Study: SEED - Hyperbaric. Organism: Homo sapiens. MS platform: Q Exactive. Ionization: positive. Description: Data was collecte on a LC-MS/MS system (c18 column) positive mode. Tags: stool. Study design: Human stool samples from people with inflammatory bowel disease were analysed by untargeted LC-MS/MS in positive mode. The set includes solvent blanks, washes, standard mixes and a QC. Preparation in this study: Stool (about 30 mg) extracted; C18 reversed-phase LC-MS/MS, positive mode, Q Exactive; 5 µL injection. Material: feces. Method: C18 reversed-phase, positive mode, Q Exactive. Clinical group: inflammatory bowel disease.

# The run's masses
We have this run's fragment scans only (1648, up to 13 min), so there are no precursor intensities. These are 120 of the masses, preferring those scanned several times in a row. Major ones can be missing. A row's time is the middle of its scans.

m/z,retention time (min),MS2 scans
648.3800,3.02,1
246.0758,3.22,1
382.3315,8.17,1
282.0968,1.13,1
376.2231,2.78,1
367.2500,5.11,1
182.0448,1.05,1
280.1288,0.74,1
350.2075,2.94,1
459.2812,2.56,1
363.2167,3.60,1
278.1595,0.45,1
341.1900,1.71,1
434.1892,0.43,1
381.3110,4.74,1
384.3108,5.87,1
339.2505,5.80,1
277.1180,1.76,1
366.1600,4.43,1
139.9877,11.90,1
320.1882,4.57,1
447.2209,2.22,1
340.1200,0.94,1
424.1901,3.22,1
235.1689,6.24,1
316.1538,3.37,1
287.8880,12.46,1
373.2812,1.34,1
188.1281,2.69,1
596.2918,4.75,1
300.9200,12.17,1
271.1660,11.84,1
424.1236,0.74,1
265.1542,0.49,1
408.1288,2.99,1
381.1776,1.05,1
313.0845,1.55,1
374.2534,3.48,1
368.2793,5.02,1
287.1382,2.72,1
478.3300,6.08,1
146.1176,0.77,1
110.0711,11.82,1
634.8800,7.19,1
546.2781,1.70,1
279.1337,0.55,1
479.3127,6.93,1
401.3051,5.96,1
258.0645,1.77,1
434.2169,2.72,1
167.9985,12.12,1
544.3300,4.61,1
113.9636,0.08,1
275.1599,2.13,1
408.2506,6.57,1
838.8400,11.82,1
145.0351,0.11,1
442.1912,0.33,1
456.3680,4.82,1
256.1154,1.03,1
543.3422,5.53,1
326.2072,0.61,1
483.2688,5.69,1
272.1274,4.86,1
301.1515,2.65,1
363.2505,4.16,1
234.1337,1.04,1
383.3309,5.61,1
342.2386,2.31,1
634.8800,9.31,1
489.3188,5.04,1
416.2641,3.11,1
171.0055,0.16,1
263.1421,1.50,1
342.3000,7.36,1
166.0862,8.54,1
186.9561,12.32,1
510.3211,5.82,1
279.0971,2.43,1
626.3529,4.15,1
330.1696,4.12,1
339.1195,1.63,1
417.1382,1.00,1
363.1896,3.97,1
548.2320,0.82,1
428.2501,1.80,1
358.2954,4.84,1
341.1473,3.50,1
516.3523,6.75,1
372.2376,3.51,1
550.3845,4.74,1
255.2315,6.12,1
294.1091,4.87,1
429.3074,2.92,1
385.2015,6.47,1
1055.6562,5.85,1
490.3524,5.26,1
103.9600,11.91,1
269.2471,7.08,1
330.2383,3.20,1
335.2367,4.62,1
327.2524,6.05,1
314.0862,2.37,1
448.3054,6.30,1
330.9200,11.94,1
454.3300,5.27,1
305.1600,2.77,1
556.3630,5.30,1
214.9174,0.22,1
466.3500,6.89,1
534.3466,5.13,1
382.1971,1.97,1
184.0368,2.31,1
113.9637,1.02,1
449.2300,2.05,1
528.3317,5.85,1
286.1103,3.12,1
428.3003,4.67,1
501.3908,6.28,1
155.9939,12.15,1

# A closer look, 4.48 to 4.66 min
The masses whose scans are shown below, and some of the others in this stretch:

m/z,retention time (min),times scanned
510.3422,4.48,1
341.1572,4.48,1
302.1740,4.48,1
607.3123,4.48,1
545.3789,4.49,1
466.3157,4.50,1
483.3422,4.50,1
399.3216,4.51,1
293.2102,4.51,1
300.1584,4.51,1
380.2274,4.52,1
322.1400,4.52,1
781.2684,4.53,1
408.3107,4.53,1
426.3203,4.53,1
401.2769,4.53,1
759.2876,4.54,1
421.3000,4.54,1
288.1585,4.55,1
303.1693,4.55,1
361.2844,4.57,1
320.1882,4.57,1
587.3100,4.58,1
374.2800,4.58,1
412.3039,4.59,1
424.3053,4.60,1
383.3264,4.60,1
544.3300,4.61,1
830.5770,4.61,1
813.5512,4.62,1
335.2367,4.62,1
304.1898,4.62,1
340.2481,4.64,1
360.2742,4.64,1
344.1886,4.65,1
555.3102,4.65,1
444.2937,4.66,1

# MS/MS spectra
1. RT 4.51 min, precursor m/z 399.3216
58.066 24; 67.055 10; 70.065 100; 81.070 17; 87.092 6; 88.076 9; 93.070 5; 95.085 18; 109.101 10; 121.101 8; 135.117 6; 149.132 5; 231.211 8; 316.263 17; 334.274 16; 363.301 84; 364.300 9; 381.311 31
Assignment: C22H43N2O4+; most likely C22H42N2O4 as [M+H]+. No structure assigned.
Peaks: m/z 381.311 C22H41N2O3+ (H2O lost); m/z 363.301 C22H39N2O2+ (2 H2O lost); m/z 334.274 C21H36NO2+; m/z 316.263 C21H34NO+; m/z 149.132 C11H17+; m/z 135.117 C10H15+; m/z 121.101 C9H13+; m/z 109.101 C8H13+; m/z 95.085 C7H11+; m/z 93.070 C7H9+; m/z 88.076 C4H10NO+; m/z 87.092 C4H11N2+; m/z 81.070 C6H9+; m/z 70.065 C4H8N+; m/z 67.055 C5H7+; m/z 58.066 C3H8N+

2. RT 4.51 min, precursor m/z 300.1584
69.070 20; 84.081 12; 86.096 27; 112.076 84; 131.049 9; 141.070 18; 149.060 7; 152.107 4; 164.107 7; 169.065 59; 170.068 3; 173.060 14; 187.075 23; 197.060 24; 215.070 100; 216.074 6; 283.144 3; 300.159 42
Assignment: [M+H]+ of C18H21NO3; best candidate, uncertain: O=C(C=CC=CC=Cc1ccc(O)c(O)c1)N1CCCCC1.
Structure candidates for C18H21NO3 [M+H]+, most likely first: O=C(C=CC=CC=Cc1ccc(O)c(O)c1)N1CCCCC1: 56%; not listed: 44%
Peaks: m/z 300.159 C18H22NO3+ precursor; m/z 215.070 C13H11O3+ (C5H11N lost); m/z 197.060 C13H9O2+; m/z 187.075 C12H11O2+; m/z 173.060 C11H9O2+; m/z 169.065 C12H9O+; m/z 164.107 C10H14NO+; m/z 149.060 C9H9O2+; m/z 141.070 C11H9+; m/z 131.049 C9H7O+; m/z 112.076 C6H10NO+; m/z 86.096 C5H12N+; m/z 84.081 C5H10N+; m/z 69.070 C5H9+

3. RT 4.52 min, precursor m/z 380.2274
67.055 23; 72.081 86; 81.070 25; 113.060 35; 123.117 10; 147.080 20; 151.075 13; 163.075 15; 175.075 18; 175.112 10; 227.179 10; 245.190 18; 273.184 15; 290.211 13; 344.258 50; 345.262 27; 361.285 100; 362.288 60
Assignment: Small ions: 123.117 C9H15+, 113.060 C6H9O2+, 81.070 C6H9+, 72.081 C4H10N+, 67.055 C5H7+.

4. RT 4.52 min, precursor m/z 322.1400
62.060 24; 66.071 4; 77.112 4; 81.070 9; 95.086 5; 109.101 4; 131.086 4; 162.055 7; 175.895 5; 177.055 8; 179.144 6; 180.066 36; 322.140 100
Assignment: Elutes with scan 2, and the two masses fit one molecule, C18H21NO3, as [M+H]+ there and [M+Na]+ here. From this scan alone: Small ions: 131.086 C10H11+, 109.101 C8H13+, 95.086 C7H11+, 81.070 C6H9+, 62.060 C2H8NO+. Formula candidates: C15H20N3O5+ 0.18.

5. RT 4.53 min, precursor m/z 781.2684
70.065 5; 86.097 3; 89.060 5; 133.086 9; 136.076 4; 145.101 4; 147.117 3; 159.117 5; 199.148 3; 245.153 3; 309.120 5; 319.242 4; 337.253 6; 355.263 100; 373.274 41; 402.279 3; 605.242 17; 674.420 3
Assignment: C39H42N4NaO12+; most likely C39H42N4O12 as [M+Na]+. No structure assigned. Class: Tetrapyrroles and derivatives. This ion alone may not settle the call.
Peaks: m/z 355.263 C24H35O2+; m/z 337.253 C24H33O+; m/z 319.242 C24H31+; m/z 159.117 C12H15+; m/z 136.076 C8H10NO+; m/z 133.086 C6H13O3+; m/z 89.060 C4H9O2+; m/z 70.065 C4H8N+

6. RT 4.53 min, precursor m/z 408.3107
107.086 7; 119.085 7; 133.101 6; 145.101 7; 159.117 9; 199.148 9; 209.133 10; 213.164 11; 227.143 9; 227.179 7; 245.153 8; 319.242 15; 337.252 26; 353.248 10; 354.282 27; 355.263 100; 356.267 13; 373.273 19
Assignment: [M+NH4]+ of C24H38O4; a weak lead is 7alpha-hydroxy-3-oxo-5beta-cholan-24-oate, CC(CCC(=O)O)C1CCC2C3C(O)CC4CC(=O)CCC4(C)C3CCC12C or something close to it. Class: Steroids and steroid derivatives.
Peaks: m/z 373.273 C24H37O3+ (H2O + NH3 lost); m/z 355.263 C24H35O2+ (2 H2O + NH3 lost); m/z 337.252 C24H33O+; m/z 319.242 C24H31+; m/z 213.164 C16H21+; m/z 209.133 C16H17+; m/z 199.148 C15H19+; m/z 159.117 C12H15+; m/z 145.101 C11H13+; m/z 133.101 C10H13+; m/z 119.085 C9H11+; m/z 107.086 C8H11+

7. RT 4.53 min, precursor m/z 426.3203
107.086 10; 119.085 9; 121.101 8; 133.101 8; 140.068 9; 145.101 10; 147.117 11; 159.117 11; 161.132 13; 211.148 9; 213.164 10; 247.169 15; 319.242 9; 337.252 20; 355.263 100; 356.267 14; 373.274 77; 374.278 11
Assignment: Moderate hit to cholic acid, CC(CCC(=O)O)C1CCC2C3C(O)CC4CC(O)CCC4(C)C3CC(O)C12C; C24H40O5 as [M+NH4]+. The formula is firmer than the structure. Compound class: Steroids and steroid derivatives.
Peaks: m/z 373.274 C24H37O3+ (2 H2O + NH3 lost); m/z 355.263 C24H35O2+; m/z 337.252 C24H33O+; m/z 213.164 C16H21+; m/z 211.148 C16H19+; m/z 161.132 C12H17+; m/z 159.117 C12H15+; m/z 147.117 C11H15+; m/z 145.101 C11H13+; m/z 133.101 C10H13+; m/z 121.101 C9H13+; m/z 119.085 C9H11+; m/z 107.086 C8H11+

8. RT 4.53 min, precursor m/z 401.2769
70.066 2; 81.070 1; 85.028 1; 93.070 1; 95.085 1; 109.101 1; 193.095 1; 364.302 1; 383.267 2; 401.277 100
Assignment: Best ion formula, uncertain: C22H38N2NaO3+.
Peaks: m/z 401.277 C22H38N2NaO3+ precursor; m/z 383.267 C22H36N2NaO2+ (H2O lost); m/z 193.095 C8H14N2NaO2+; m/z 109.101 C8H13+; m/z 95.085 C7H11+; m/z 93.070 C7H9+; m/z 85.028 C4H5O2+; m/z 81.070 C6H9+; m/z 70.066 C4H8N+

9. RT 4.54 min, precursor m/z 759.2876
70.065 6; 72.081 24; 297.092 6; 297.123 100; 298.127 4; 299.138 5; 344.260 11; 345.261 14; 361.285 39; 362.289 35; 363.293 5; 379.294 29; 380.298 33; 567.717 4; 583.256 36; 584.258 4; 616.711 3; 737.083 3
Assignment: Elutes with scan 5, and the two masses fit one molecule, C39H42N4O12, as [M+Na]+ there and [M+H]+ here. The ion is then C39H43N4O12+.

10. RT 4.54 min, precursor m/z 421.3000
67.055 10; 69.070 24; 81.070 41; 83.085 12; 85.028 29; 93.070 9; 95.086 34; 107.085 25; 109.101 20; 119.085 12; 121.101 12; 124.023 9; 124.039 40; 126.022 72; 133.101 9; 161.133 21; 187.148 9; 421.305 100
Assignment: Small ions: 161.133 C12H17+, 133.101 C10H13+, 124.039 C6H6NO2+, 121.101 C9H13+, 119.085 C9H11+, 109.101 C8H13+, 107.085 C8H11+, 95.086 C7H11+, 93.070 C7H9+, 85.028 C4H5O2+, 83.085 C6H11+, 81.070 C6H9+, 69.070 C5H9+, 67.055 C5H7+.

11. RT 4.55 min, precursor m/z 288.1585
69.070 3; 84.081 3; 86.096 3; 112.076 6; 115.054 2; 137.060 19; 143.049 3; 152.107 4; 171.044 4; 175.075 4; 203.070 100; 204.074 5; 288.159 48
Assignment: Composition C17H22NO3+; not identified further. Class: Phenols.
Peaks: m/z 288.159 C17H22NO3+ precursor; m/z 203.070 C12H11O3+ (C5H11N lost); m/z 175.075 C11H11O2+; m/z 171.044 C11H7O2+; m/z 137.060 C8H9O2+; m/z 112.076 C6H10NO+

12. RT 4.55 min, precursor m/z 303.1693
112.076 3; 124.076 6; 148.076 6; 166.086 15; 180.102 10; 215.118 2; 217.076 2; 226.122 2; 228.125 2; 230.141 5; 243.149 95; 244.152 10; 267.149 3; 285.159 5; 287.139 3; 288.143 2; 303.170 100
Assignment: [M+H]+ of C17H22N2O3; a weak lead is CCC1=C(C)C(=O)NC1=Cc1[nH]c(C)c(CCC(=O)O)c1C or something close to it. Class: Tetrapyrroles and derivatives.
Structure candidates for C17H22N2O3 [M+H]+, most likely first: CCC1=C(C)C(=O)NC1=Cc1[nH]c(C)c(CCC(=O)O)c1C: 29%; CCC1=C(CC)C(=Cc2[nH]cc(CCC(=O)O)c2C)NC1=O: 5%; CCC1=C(C)C(=O)NC1=Cc1cc(C)c(CCCC(=O)O)[nH]1: 4%; not listed: 62%
Peaks: m/z 303.170 C17H23N2O3+ precursor; m/z 285.159 C17H21N2O2+ (H2O lost); m/z 243.149 C15H19N2O+ (C2H4O2 lost); m/z 180.102 C10H14NO2+; m/z 166.086 C9H12NO2+; m/z 148.076 C9H10NO+; m/z 124.076 C7H10NO+

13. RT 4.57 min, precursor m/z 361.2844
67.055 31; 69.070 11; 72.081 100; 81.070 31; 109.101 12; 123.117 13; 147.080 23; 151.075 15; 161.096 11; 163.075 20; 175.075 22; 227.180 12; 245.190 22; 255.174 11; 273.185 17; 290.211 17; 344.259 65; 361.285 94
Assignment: Composition C22H37N2O2+; not identified further.
Peaks: m/z 361.285 C22H37N2O2+ precursor; m/z 344.259 C22H34NO2+ (NH3 lost); m/z 290.211 C18H28NO2+ (C4H9N lost); m/z 273.185 C18H25O2+ (C4H12N2 lost); m/z 245.190 C17H25O+; m/z 227.180 C17H23+; m/z 175.075 C11H11O2+; m/z 163.075 C10H11O2+; m/z 161.096 C11H13O+; m/z 151.075 C9H11O2+; m/z 147.080 C10H11O+; m/z 123.117 C9H15+; m/z 109.101 C8H13+; m/z 81.070 C6H9+; m/z 72.081 C4H10N+; m/z 69.070 C5H9+; m/z 67.055 C5H7+

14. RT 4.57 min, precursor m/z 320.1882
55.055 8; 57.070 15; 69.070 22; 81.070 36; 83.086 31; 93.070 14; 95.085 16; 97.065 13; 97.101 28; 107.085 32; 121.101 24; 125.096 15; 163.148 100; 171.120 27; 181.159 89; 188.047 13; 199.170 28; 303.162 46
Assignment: Composition C15H30NO4S+; not identified further. Class: Carboxylic acids and derivatives.
Peaks: m/z 303.162 C15H27O4S+ (NH3 lost); m/z 199.170 C12H23O2+; m/z 181.159 C12H21O+; m/z 171.120 C10H19S+; m/z 163.148 C12H19+; m/z 125.096 C8H13O+; m/z 121.101 C9H13+; m/z 107.085 C8H11+; m/z 97.101 C7H13+; m/z 97.065 C6H9O+; m/z 95.085 C7H11+; m/z 93.070 C7H9+; m/z 83.086 C6H11+; m/z 81.070 C6H9+; m/z 69.070 C5H9+; m/z 57.070 C4H9+; m/z 55.055 C4H7+

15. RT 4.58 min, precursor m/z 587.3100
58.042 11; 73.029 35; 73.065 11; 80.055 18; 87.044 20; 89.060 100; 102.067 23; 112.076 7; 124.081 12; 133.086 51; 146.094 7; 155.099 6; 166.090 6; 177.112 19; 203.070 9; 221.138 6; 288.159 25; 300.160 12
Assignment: Small ions: 133.086 C6H13O3+, 112.076 C6H10NO+, 89.060 C4H9O2+, 87.044 C4H7O2+, 73.065 C4H9O+, 73.029 C3H5O2+.

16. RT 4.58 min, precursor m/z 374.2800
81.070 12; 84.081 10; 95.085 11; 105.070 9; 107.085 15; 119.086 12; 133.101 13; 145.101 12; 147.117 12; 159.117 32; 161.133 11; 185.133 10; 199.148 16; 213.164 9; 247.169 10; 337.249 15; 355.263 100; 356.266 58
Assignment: Small ions: 161.133 C12H17+, 159.117 C12H15+, 147.117 C11H15+, 145.101 C11H13+, 133.101 C10H13+, 119.086 C9H11+, 107.085 C8H11+, 105.070 C8H9+, 95.085 C7H11+, 84.081 C5H10N+, 81.070 C6H9+.

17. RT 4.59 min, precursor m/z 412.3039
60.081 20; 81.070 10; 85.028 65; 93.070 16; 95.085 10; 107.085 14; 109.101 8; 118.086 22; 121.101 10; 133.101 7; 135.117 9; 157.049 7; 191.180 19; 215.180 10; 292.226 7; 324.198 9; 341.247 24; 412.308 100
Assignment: Lipid: CAR 16:2;O (C23H41NO5, [M+H]+).
Peaks: m/z 412.308 C23H42NO5+ precursor; m/z 341.247 C23H33O2+; m/z 215.180 C16H23+; m/z 191.180 C14H23+; m/z 135.117 C10H15+; m/z 133.101 C10H13+; m/z 121.101 C9H13+; m/z 118.086 C5H12NO2+; m/z 109.101 C8H13+; m/z 107.085 C8H11+; m/z 95.085 C7H11+; m/z 93.070 C7H9+; m/z 85.028 C4H5O2+; m/z 81.070 C6H9+; m/z 60.081 C3H10N+

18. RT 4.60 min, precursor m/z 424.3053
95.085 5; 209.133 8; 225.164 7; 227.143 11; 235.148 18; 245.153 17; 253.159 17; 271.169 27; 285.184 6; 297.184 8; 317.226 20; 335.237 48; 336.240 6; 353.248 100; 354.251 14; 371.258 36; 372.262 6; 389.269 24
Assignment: [M+NH4]+ of C24H38O5; best candidate, uncertain: 7-Ketodeoxycholic acid, CC(CCC(=O)O)C1CCC2C3C(=O)CC4CC(O)CCC4(C)C3CC(O)C12C. Class: Steroids and steroid derivatives.
Structure candidates for C24H38O5 [M+NH4]+, most likely first: 7-Ketodeoxycholic acid, CC(CCC(=O)O)C1CCC2C3C(=O)CC4CC(O)CCC4(C)C3CC(O)C12C: 67%; not listed: 33%
Peaks: m/z 389.269 C24H37O4+ (H2O + NH3 lost); m/z 371.258 C24H35O3+ (2 H2O + NH3 lost); m/z 353.248 C24H33O2+; m/z 335.237 C24H31O+; m/z 227.143 C16H19O+; m/z 225.164 C17H21+; m/z 209.133 C16H17+; m/z 95.085 C7H11+

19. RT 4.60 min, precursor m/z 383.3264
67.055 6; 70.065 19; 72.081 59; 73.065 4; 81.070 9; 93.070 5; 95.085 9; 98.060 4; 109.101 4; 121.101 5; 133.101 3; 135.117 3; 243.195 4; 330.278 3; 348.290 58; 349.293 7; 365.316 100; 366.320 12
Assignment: C22H43N2O3+; most likely C22H42N2O3 as [M+H]+. No structure assigned.
Peaks: m/z 365.316 C22H41N2O2+ (H2O lost); m/z 348.290 C22H38NO2+ (H2O + NH3 lost); m/z 243.195 C14H27O3+; m/z 121.101 C9H13+; m/z 109.101 C8H13+; m/z 95.085 C7H11+; m/z 93.070 C7H9+; m/z 81.070 C6H9+; m/z 72.081 C4H10N+; m/z 70.065 C4H8N+; m/z 67.055 C5H7+

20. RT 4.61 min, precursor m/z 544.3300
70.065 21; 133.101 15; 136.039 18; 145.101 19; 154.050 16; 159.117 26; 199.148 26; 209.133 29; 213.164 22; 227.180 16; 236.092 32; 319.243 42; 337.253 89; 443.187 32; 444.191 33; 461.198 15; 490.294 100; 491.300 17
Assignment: C28H50NO7S+ fits the precursor's mass; [M+H]+ of C28H49NO7S. Structure not assigned.
Peaks: m/z 236.092 C12H14NO4+; m/z 227.180 C17H23+; m/z 213.164 C16H21+; m/z 209.133 C16H17+; m/z 199.148 C15H19+; m/z 159.117 C12H15+; m/z 154.050 C7H8NO3+; m/z 145.101 C11H13+; m/z 136.039 C7H6NO2+; m/z 133.101 C10H13+; m/z 70.065 C4H8N+

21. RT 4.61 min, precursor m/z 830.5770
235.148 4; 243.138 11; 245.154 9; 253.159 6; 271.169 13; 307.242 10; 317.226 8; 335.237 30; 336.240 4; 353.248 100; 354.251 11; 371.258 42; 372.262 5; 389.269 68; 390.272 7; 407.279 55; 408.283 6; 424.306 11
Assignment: Comes out with scan 18, and the two masses fit one molecule, C24H38O5, as [M+NH4]+ there and [2M+NH4]+ here. That would make the ion C48H80NO10+.
Peaks: m/z 424.306 C24H42NO5+; m/z 407.279 C24H39O5+; m/z 389.269 C24H37O4+; m/z 371.258 C24H35O3+; m/z 353.248 C24H33O2+; m/z 335.237 C24H31O+; m/z 317.226 C24H29+; m/z 307.242 C23H31+; m/z 271.169 C18H23O2+; m/z 253.159 C18H21O+; m/z 245.154 C16H21O2+; m/z 243.138 C16H19O2+

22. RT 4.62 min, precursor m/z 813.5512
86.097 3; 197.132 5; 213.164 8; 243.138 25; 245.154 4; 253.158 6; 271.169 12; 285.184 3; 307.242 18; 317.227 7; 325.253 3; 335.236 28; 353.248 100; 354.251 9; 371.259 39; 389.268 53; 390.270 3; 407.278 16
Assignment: Appears at about the same time as scan 18, and together they fit one molecule, C24H38O5, as [M+NH4]+ there and [2M+H]+ here. The ion is then C48H77O10+.
Peaks: m/z 407.278 C24H39O5+; m/z 389.268 C24H37O4+; m/z 371.259 C24H35O3+; m/z 353.248 C24H33O2+; m/z 335.236 C24H31O+; m/z 317.227 C24H29+; m/z 307.242 C23H31+; m/z 271.169 C18H23O2+; m/z 253.158 C18H21O+; m/z 243.138 C16H19O2+; m/z 213.164 C16H21+; m/z 197.132 C15H17+

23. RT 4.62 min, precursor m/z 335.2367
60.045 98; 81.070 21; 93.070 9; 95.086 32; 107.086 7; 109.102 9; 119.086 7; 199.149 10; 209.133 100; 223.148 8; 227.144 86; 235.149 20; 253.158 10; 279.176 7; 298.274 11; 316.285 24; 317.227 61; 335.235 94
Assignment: Neutral losses: H2O to 317.227. Small ions: 119.086 C9H11+, 109.102 C8H13+, 107.086 C8H11+, 95.086 C7H11+, 93.070 C7H9+, 81.070 C6H9+, 60.045 C2H6NO+.

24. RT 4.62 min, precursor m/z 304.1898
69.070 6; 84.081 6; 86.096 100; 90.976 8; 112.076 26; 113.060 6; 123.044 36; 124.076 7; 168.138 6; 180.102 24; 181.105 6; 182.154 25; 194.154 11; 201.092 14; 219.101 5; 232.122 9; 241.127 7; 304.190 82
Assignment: Composition C18H26NO3+; not identified further.
Peaks: m/z 304.190 C18H26NO3+ precursor; m/z 219.101 C13H15O3+ (C5H11N lost); m/z 201.092 C13H13O2+; m/z 194.154 C12H20NO+; m/z 182.154 C11H20NO+; m/z 180.102 C10H14NO2+; m/z 168.138 C10H18NO+; m/z 124.076 C7H10NO+; m/z 123.044 C7H7O2+; m/z 113.060 C6H9O2+; m/z 112.076 C6H10NO+; m/z 86.096 C5H12N+; m/z 84.081 C5H10N+; m/z 69.070 C5H9+

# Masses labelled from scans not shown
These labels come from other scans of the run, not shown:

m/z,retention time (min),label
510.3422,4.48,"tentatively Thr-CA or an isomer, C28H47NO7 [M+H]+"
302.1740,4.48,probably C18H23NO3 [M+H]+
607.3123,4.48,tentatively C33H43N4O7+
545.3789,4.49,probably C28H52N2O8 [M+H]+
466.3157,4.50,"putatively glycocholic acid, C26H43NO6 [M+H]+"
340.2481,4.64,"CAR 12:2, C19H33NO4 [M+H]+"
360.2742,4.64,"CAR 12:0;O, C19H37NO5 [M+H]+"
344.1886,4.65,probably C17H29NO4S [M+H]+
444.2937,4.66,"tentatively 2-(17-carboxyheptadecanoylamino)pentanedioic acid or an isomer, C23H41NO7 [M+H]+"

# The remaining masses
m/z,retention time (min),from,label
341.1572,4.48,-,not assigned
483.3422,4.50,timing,probably [M+NH4]+ of the molecule that gives 466.3157 (putatively glycocholic acid)
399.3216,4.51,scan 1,probably C22H42N2O4 [M+H]+
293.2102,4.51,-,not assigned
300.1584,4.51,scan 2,"tentatively O=C(C=CC=CC=Cc1ccc(O)c(O)c1)N1CCCCC1, C18H21NO3 [M+H]+"
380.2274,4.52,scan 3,not assigned
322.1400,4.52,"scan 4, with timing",probably [M+Na]+ of the molecule that gives 300.1584 (tentatively O=C(C=CC=CC=Cc1ccc(O)c(O)c1)N1CCCCC1)
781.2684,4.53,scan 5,probably C39H42N4O12 [M+Na]+
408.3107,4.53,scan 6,"tentatively 7alpha-hydroxy-3-oxo-5beta-cholan-24-oate or an isomer, C24H38O4 [M+NH4]+"
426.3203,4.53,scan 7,"tentatively cholic acid or an isomer, C24H40O5 [M+NH4]+"
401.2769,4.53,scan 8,tentatively C22H38N2NaO3+
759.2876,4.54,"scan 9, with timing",probably [M+H]+ of the molecule that gives 781.2684 (C39H42N4O12)
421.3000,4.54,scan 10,not assigned
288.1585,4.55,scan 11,C17H22NO3+
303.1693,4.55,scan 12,"tentatively CCC1=C(C)C(=O)NC1=Cc1[nH]c(C)c(CCC(=O)O)c1C or an isomer, C17H22N2O3 [M+H]+"
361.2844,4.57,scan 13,C22H37N2O2+
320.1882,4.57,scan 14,C15H30NO4S+
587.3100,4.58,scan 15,not assigned
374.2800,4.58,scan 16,not assigned
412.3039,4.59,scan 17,"CAR 16:2;O, C23H41NO5 [M+H]+"
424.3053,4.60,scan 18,"tentatively 7-Ketodeoxycholic acid, C24H38O5 [M+NH4]+"
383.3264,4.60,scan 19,probably C22H42N2O3 [M+H]+
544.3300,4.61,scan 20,probably C28H49NO7S [M+H]+
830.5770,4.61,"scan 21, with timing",probably [2M+NH4]+ of the molecule that gives 424.3053 (tentatively 7-Ketodeoxycholic acid)
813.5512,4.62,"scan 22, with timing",probably [2M+H]+ of the molecule that gives 424.3053 (tentatively 7-Ketodeoxycholic acid)
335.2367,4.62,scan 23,not assigned
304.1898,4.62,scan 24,C18H26NO3+
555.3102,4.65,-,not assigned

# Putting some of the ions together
- At 4.50 min, 2 masses probably come from one molecule, putatively glycocholic acid (C26H43NO6): 466.3157 [M+H]+ and 483.3422 [M+NH4]+.
- At 4.51 min, 2 masses probably come from one molecule, tentatively O=C(C=CC=CC=Cc1ccc(O)c(O)c1)N1CCCCC1 (C18H21NO3): 300.1584 [M+H]+ and 322.1400 [M+Na]+.
- At 4.53 min, 2 masses probably come from one molecule, C39H42N4O12: 781.2684 [M+Na]+ and 759.2876 [M+H]+.
- At 4.60 min, 3 masses probably come from one molecule, tentatively 7-Ketodeoxycholic acid (C24H38O5): 424.3053 [M+NH4]+, 813.5512 [2M+H]+ and 830.5770 [2M+NH4]+.